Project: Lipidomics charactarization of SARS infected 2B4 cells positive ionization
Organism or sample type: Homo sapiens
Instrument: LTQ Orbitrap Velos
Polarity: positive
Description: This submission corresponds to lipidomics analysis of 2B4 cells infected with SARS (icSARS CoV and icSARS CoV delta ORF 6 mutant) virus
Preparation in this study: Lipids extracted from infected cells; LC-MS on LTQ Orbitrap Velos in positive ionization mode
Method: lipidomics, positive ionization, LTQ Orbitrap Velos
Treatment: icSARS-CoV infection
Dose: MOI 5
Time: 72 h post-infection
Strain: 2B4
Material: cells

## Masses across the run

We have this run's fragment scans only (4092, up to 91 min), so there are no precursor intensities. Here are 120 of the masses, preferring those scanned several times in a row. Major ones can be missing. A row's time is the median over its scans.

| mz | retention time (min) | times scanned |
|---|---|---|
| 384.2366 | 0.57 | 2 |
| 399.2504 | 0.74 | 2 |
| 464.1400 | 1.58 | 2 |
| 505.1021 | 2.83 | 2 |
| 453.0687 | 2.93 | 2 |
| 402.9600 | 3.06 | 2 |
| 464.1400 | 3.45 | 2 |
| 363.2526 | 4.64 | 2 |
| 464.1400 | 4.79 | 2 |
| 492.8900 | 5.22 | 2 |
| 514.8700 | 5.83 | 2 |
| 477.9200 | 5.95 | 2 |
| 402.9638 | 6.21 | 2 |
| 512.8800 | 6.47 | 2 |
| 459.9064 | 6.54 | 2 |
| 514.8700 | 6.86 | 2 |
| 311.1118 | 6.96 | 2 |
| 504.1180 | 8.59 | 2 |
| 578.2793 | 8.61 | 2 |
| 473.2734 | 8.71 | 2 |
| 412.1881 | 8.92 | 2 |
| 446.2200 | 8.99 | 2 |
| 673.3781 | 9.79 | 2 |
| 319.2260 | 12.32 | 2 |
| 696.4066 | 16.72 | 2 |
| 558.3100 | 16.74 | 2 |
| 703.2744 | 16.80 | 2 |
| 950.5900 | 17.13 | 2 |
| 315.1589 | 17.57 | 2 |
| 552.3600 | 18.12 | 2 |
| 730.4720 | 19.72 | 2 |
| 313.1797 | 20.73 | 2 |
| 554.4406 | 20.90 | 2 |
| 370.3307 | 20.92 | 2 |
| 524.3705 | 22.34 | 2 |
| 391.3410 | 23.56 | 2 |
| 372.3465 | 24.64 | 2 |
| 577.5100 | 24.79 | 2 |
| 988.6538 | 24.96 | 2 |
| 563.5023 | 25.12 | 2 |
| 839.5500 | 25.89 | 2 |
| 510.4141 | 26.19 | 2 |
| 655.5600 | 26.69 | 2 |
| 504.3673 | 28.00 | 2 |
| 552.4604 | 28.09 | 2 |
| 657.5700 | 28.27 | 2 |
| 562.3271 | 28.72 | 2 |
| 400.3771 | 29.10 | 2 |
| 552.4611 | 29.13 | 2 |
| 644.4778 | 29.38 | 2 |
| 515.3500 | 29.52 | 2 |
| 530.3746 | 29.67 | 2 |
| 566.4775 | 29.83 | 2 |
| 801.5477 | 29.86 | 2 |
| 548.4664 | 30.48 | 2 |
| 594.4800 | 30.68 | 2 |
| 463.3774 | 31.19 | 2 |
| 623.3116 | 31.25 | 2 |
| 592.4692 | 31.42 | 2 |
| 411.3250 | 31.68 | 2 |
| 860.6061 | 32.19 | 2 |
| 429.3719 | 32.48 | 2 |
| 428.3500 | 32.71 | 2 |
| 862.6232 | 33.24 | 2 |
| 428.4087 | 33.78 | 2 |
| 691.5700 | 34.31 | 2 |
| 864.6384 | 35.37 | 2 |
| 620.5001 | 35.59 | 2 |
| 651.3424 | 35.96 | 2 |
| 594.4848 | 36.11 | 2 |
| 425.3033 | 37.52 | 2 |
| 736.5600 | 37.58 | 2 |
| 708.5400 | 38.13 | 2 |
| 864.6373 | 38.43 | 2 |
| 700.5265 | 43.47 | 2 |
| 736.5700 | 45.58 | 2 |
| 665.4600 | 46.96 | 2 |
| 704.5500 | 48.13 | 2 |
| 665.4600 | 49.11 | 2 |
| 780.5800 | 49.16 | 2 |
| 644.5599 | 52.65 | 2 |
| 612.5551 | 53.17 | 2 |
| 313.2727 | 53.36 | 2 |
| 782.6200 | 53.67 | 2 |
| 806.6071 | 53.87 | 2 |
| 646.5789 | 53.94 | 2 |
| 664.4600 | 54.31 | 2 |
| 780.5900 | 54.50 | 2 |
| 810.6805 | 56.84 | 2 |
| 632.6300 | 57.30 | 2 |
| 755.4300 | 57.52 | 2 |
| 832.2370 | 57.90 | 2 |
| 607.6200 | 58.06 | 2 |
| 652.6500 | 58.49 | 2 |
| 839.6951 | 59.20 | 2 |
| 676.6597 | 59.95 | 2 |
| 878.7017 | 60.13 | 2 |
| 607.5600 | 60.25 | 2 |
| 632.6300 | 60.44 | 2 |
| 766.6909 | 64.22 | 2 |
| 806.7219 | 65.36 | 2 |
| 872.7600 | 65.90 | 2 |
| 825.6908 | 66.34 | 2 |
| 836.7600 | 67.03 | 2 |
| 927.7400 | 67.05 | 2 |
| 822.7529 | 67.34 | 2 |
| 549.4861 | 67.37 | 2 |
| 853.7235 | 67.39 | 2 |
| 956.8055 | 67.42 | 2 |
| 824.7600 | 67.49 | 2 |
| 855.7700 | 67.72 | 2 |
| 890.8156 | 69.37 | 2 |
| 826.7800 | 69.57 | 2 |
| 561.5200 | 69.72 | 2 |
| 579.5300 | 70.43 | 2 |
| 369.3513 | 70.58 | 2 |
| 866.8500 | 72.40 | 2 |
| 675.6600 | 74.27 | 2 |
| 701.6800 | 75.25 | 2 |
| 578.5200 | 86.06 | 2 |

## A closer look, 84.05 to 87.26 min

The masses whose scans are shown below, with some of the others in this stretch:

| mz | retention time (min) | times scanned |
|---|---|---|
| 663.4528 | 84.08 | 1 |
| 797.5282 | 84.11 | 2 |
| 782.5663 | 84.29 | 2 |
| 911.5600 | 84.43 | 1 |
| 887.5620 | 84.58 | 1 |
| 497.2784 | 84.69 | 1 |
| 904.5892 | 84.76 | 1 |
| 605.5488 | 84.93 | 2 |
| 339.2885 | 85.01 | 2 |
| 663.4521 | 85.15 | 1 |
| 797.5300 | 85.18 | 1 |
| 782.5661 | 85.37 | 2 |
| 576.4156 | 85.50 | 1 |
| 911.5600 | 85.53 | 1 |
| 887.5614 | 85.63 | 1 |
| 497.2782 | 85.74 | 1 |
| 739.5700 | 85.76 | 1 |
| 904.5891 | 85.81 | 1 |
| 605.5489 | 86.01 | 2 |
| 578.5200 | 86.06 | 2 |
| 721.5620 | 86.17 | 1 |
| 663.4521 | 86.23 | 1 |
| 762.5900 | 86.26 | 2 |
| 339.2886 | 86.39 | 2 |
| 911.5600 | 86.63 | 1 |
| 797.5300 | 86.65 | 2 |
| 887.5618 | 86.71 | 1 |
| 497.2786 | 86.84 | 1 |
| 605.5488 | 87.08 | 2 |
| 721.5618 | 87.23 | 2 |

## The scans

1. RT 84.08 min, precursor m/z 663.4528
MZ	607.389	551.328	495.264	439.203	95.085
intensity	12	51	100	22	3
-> [M+H]+ of C42H63O4P; probably Tris(2,4-di-tert-butylphenyl)phosphate, CC(C)(C)c1ccc(OP(=O)(Oc2ccc(C(C)(C)C)cc2C(C)(C)C)Oc2ccc(C(C)(C)C)cc2C(C)(C)C)c(C(C)(C)C)c1 or a near isomer. Confidence 0.75.
Peak formulas, by exact mass: 439.203 C26H32O4P+; 495.264 C30H40O4P+ (C12H24 lost); 551.328 C34H48O4P+ (C8H16 lost); 607.389 C38H56O4P+ (C4H8 lost)
Candidates for C42H63O4P [M+H]+, with the chance of each: Tris(2,4-di-tert-butylphenyl)phosphate, CC(C)(C)c1ccc(OP(=O)(Oc2ccc(C(C)(C)C)cc2C(C)(C)C)Oc2ccc(C(C)(C)C)cc2C(C)(C)C)c(C(C)(C)C)c1 (0.43); tris(3,5-ditert-butylphenyl) phosphate, CC(C)(C)c1cc(OP(=O)(Oc2cc(C(C)(C)C)cc(C(C)(C)C)c2)Oc2cc(C(C)(C)C)cc(C(C)(C)C)c2)cc(C(C)(C)C)c1 (0.04); other (0.53)

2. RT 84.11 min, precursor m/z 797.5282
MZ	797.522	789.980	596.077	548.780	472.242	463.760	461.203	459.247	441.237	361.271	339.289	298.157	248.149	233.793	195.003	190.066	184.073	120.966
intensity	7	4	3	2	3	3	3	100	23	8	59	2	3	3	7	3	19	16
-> Best ion formula, uncertain: C42H79NaO10P+.
Peak formulas, by exact mass: 195.003 C3H9NaO6P+; 339.289 C21H39O3+; 361.271 C21H38NaO3+; 441.237 C21H39NaO6P+; 459.247 C21H41NaO7P+; 797.522 C42H79NaO10P+ (precursor)

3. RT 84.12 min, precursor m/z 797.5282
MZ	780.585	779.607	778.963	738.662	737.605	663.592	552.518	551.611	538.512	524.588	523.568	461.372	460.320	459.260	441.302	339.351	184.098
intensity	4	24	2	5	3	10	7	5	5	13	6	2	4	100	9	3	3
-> Best ion formula, uncertain: C42H79NaO10P+. A better scan would help confirm this.

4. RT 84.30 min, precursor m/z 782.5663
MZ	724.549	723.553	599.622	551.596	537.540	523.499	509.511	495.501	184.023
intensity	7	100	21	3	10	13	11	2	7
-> [M+Na]+ of PC 34:1, C42H82NO8P. A better scan would help confirm this. Confidence 0.90.
Peak formulas, by exact mass: 537.540 C39H69+

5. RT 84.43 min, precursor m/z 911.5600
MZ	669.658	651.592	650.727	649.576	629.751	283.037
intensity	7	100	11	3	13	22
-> Tentatively the lipid PI 38:3 (C47H85O13P, [M+Na]+). A better scan would help confirm this. Confidence 0.66.

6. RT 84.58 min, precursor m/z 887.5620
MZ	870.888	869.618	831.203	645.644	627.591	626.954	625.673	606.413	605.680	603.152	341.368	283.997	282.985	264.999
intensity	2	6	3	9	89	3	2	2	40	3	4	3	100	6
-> Probably PI 38:4, C47H83O13P, as [M+H]+. A better scan would help confirm this. Confidence 0.77.
Peak formulas, by exact mass: 282.985 C7H8O10P+; 627.591 C39H79O5+

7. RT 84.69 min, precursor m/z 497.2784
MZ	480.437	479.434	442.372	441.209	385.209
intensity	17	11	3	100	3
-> The ion is C28H43NaO4P+. This ion alone may not settle the call. Some main peaks are unassigned, so the spectrum may be mixed.

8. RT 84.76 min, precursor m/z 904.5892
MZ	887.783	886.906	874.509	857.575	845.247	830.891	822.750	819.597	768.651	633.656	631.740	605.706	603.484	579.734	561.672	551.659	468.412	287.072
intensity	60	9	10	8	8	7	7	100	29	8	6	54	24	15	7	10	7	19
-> Best ion formula, uncertain: C47H87NO13P+.

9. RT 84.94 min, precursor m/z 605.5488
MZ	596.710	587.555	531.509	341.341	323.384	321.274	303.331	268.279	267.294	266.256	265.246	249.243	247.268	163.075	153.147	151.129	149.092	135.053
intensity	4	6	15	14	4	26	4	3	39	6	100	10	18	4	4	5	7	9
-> Best ion formula, uncertain: C39H73O4+. Some main peaks are unassigned, so the spectrum may be mixed.

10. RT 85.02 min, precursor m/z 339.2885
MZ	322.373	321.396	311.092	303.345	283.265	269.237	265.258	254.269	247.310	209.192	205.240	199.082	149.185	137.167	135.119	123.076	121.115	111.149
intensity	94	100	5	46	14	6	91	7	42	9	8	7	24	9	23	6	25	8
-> The ion is C21H39O3+. A better scan would help confirm this. Some main peaks are unassigned, so the spectrum may be mixed.

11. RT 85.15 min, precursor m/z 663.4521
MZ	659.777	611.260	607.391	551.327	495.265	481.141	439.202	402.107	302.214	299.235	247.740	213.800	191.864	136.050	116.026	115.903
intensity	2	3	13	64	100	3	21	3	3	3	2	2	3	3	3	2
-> [M+H]+ of C42H63O4P; probably Tris(2,4-di-tert-butylphenyl)phosphate, CC(C)(C)c1ccc(OP(=O)(Oc2ccc(C(C)(C)C)cc2C(C)(C)C)Oc2ccc(C(C)(C)C)cc2C(C)(C)C)c(C(C)(C)C)c1 or a near isomer. Confidence 0.75. Likely class: Organic phosphoric acids and derivatives.
Peak formulas, by exact mass: 439.202 C26H32O4P+; 495.265 C30H40O4P+ (C12H24 lost); 551.327 C34H48O4P+ (C8H16 lost); 607.391 C38H56O4P+ (C4H8 lost)
Candidates for C42H63O4P [M+H]+, with the chance of each: Tris(2,4-di-tert-butylphenyl)phosphate, CC(C)(C)c1ccc(OP(=O)(Oc2ccc(C(C)(C)C)cc2C(C)(C)C)Oc2ccc(C(C)(C)C)cc2C(C)(C)C)c(C(C)(C)C)c1 (0.43); tris(3,5-ditert-butylphenyl) phosphate, CC(C)(C)c1cc(OP(=O)(Oc2cc(C(C)(C)C)cc(C(C)(C)C)c2)Oc2cc(C(C)(C)C)cc(C(C)(C)C)c2)cc(C(C)(C)C)c1 (0.04); other (0.53)

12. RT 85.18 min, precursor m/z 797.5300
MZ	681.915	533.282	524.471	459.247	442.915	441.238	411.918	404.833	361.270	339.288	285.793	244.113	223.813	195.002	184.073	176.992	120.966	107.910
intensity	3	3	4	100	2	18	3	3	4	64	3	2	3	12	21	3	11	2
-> Best ion formula, uncertain: C42H79NaO10P+.
Peak formulas, by exact mass: 195.002 C3H9NaO6P+; 339.288 C21H39O3+; 459.247 C21H41NaO7P+

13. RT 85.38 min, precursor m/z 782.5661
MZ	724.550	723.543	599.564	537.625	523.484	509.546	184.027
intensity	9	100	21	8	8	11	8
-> The ion is C42H82NNaO8P+. A better scan would help confirm this. Some main peaks are unassigned, so the spectrum may be mixed.

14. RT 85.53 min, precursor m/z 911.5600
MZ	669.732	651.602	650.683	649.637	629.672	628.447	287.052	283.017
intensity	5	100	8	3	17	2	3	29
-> Best ion formula, uncertain: C49H84O13P+. A better scan would help confirm this.

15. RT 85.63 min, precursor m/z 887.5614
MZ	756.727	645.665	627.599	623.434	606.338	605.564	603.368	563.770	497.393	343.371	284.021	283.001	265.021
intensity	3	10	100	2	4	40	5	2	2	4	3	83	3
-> Tentatively the lipid PI 38:4 (C47H83O13P, [M+H]+). A better scan would help confirm this. Confidence 0.66.

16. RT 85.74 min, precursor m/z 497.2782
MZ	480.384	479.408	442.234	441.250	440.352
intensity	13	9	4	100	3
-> The ion is C28H43NaO4P+. This ion alone may not settle the call.

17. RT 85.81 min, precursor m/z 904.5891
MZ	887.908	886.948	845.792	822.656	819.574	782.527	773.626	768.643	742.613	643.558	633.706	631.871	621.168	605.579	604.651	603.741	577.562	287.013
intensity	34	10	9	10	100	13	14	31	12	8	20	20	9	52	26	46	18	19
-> Tentatively the lipid PI 38:4 (C47H83O13P, [M+NH4]+). Confidence 0.58.
Peak formulas, by exact mass: 742.613 C43H85NO6P+ (C4H2O7 lost); 819.574 C44H84O11P+ (C3H3NO2 lost)

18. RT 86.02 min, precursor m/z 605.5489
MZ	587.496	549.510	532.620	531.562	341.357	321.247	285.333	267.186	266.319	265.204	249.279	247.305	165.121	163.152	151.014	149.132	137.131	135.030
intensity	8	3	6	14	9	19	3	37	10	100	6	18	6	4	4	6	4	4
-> The ion is C39H73O4+. A better scan would help confirm this. Some main peaks are unassigned, so the spectrum may be mixed.

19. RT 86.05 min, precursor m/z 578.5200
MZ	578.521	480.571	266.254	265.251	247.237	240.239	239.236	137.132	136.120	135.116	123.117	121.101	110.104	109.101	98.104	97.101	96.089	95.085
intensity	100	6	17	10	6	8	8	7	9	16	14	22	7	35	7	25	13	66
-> By mass alone: 137.132 C10H17+, 135.116 C10H15+, 123.117 C9H15+, 121.101 C9H13+, 109.101 C8H13+, 97.101 C7H13+, 95.085 C7H11+.

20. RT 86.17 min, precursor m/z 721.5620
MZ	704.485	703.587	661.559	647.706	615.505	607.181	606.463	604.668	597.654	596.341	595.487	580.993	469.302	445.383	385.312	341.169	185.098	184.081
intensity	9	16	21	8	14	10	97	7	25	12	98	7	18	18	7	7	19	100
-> Best ion formula, uncertain: C42H78N2O5P+. A better scan would help confirm this.

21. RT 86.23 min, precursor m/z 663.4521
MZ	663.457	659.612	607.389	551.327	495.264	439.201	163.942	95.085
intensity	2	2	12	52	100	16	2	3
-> [M+H]+ of C42H63O4P; probably Tris(2,4-di-tert-butylphenyl)phosphate, CC(C)(C)c1ccc(OP(=O)(Oc2ccc(C(C)(C)C)cc2C(C)(C)C)Oc2ccc(C(C)(C)C)cc2C(C)(C)C)c(C(C)(C)C)c1 or a near isomer. Confidence 0.75.
Peak formulas, by exact mass: 439.201 C26H32O4P+; 495.264 C30H40O4P+ (C12H24 lost); 551.327 C34H48O4P+ (C8H16 lost); 607.389 C38H56O4P+ (C4H8 lost); 663.457 C42H64O4P+ (precursor)
Candidates for C42H63O4P [M+H]+, with the chance of each: Tris(2,4-di-tert-butylphenyl)phosphate, CC(C)(C)c1ccc(OP(=O)(Oc2ccc(C(C)(C)C)cc2C(C)(C)C)Oc2ccc(C(C)(C)C)cc2C(C)(C)C)c(C(C)(C)C)c1 (0.43); tris(3,5-ditert-butylphenyl) phosphate, CC(C)(C)c1cc(OP(=O)(Oc2cc(C(C)(C)C)cc(C(C)(C)C)c2)Oc2cc(C(C)(C)C)cc(C(C)(C)C)c2)cc(C(C)(C)C)c1 (0.04); other (0.53)

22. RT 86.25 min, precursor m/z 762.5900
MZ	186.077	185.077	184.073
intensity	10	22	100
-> Best ion formula, uncertain: C44H81N3O5P+. This ion alone may not settle the call. Confidence 0.52.
Peak formulas, by exact mass: 184.073 C5H15NO4P+

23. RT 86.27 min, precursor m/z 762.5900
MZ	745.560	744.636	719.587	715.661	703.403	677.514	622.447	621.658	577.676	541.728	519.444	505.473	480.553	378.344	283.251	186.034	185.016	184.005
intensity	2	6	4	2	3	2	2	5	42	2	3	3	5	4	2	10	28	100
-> Best ion formula, uncertain: C44H81N3O5P+. This ion alone may not settle the call.

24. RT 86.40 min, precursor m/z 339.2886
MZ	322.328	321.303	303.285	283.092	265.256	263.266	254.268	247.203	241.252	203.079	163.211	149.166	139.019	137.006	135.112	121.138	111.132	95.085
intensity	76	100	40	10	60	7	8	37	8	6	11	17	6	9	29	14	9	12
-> Best ion formula, uncertain: C21H39O3+. Some main peaks are unassigned, so the spectrum may be mixed.

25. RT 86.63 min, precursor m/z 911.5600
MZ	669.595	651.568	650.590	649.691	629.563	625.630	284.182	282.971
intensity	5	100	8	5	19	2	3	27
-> Probably PI 38:3, C47H85O13P, as [M+Na]+. A better scan would help confirm this. Confidence 0.90.

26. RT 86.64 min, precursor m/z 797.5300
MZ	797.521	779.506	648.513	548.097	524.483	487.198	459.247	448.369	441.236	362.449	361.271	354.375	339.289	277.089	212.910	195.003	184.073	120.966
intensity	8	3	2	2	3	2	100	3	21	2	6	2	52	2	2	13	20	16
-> Best ion formula, uncertain: C42H79NaO10P+.
Peak formulas, by exact mass: 195.003 C3H9NaO6P+; 339.289 C21H39O3+; 361.271 C21H38NaO3+; 441.236 C21H39NaO6P+; 459.247 C21H41NaO7P+; 797.521 C42H79NaO10P+ (precursor)

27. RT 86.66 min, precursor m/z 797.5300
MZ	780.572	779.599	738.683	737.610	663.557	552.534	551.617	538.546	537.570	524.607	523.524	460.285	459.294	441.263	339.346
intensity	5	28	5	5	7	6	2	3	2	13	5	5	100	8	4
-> Best ion formula, uncertain: C42H79NaO10P+.

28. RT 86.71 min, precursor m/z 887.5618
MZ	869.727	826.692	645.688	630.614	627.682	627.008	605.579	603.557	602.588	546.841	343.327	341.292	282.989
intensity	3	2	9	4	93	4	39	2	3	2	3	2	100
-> Best ion formula, uncertain: C47H84O13P+. A better scan would help confirm this.

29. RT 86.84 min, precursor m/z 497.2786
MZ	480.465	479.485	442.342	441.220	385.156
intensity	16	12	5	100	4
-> The ion is C28H43NaO4P+. This ion alone may not settle the call.

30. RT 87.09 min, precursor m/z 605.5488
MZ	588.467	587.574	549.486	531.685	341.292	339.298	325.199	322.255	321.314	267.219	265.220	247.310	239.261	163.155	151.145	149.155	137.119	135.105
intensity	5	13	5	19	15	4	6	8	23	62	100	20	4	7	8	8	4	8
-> Best ion formula, uncertain: C39H73O4+. Some main peaks are unassigned, so the spectrum may be mixed.

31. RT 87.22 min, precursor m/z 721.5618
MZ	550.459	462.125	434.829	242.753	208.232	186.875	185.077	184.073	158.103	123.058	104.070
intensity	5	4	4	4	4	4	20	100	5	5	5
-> Tentatively the lipid SM 37:4;O2 (C42H79N2O6P, [M+H-H2O]+). Confidence 0.61.
Peak formulas, by exact mass: 104.070 C4H10NO2+; 184.073 C5H15NO4P+; 550.459 C30H65NO5P+ (C12H13N lost)

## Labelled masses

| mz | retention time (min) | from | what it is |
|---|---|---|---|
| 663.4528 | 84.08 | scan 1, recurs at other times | likely Tris(2,4-di-tert-butylphenyl)phosphate or an isomer, C42H63O4P [M+H]+, usually a lab contaminant (perhaps background, or a peak's tail) |
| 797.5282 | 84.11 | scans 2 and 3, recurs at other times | tentatively C42H79NaO10P+ (perhaps background, or a peak's tail) |
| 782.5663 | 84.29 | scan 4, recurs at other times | likely PC 34:1, C42H82NO8P [M+Na]+ (perhaps background, or a peak's tail) |
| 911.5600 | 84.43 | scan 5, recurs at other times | tentatively PI 38:3, C47H85O13P [M+Na]+ (perhaps background, or a peak's tail) |
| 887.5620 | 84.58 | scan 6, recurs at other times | likely PI 38:4, C47H83O13P [M+H]+ (perhaps background, or a peak's tail) |
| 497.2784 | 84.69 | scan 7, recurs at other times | probably C28H43NaO4P+ (the spectrum may be mixed) (perhaps background, or a peak's tail) |
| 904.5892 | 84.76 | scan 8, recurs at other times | tentatively C47H87NO13P+ (perhaps background, or a peak's tail) |
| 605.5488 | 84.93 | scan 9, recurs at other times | tentatively C39H73O4+ (the spectrum may be mixed) (perhaps background, or a peak's tail) |
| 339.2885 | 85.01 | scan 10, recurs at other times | probably C21H39O3+ (the spectrum may be mixed) (perhaps background, or a peak's tail) |
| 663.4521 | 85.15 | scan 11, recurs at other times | likely Tris(2,4-di-tert-butylphenyl)phosphate or an isomer, C42H63O4P [M+H]+, usually a lab contaminant (perhaps background, or a peak's tail) |
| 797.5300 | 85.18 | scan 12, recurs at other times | tentatively C42H79NaO10P+ (perhaps background, or a peak's tail) |
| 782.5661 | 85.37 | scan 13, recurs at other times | probably C42H82NNaO8P+ (the spectrum may be mixed) (perhaps background, or a peak's tail) |
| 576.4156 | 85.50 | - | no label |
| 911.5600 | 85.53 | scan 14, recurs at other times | tentatively C49H84O13P+ (perhaps background, or a peak's tail) |
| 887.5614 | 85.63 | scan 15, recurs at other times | tentatively PI 38:4, C47H83O13P [M+H]+ (perhaps background, or a peak's tail) |
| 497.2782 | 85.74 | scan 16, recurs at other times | probably C28H43NaO4P+ (perhaps background, or a peak's tail) |
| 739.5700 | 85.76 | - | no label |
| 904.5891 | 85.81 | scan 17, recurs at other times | tentatively PI 38:4, C47H83O13P [M+NH4]+ (perhaps background, or a peak's tail) |
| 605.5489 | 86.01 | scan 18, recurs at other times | probably C39H73O4+ (the spectrum may be mixed) (perhaps background, or a peak's tail) |
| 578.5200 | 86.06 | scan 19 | no label |
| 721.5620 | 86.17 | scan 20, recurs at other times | tentatively C42H78N2O5P+ (perhaps background, or a peak's tail) |
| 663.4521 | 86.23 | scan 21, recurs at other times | likely Tris(2,4-di-tert-butylphenyl)phosphate or an isomer, C42H63O4P [M+H]+, usually a lab contaminant (perhaps background, or a peak's tail) |
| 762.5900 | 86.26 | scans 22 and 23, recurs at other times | tentatively C44H81N3O5P+ (perhaps background, or a peak's tail) |
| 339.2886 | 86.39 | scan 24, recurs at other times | tentatively C21H39O3+ (the spectrum may be mixed) (perhaps background, or a peak's tail) |
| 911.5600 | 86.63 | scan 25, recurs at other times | likely PI 38:3, C47H85O13P [M+Na]+ (perhaps background, or a peak's tail) |
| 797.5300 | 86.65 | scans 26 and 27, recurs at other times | tentatively C42H79NaO10P+ (perhaps background, or a peak's tail) |
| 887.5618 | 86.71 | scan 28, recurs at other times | tentatively C47H84O13P+ (perhaps background, or a peak's tail) |
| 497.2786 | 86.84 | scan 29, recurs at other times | probably C28H43NaO4P+ (perhaps background, or a peak's tail) |
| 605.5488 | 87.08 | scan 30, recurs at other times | tentatively C39H73O4+ (the spectrum may be mixed) (perhaps background, or a peak's tail) |
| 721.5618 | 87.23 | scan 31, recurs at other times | tentatively SM 37:4;O2, C42H79N2O6P [M+H-H2O]+ (perhaps background, or a peak's tail) |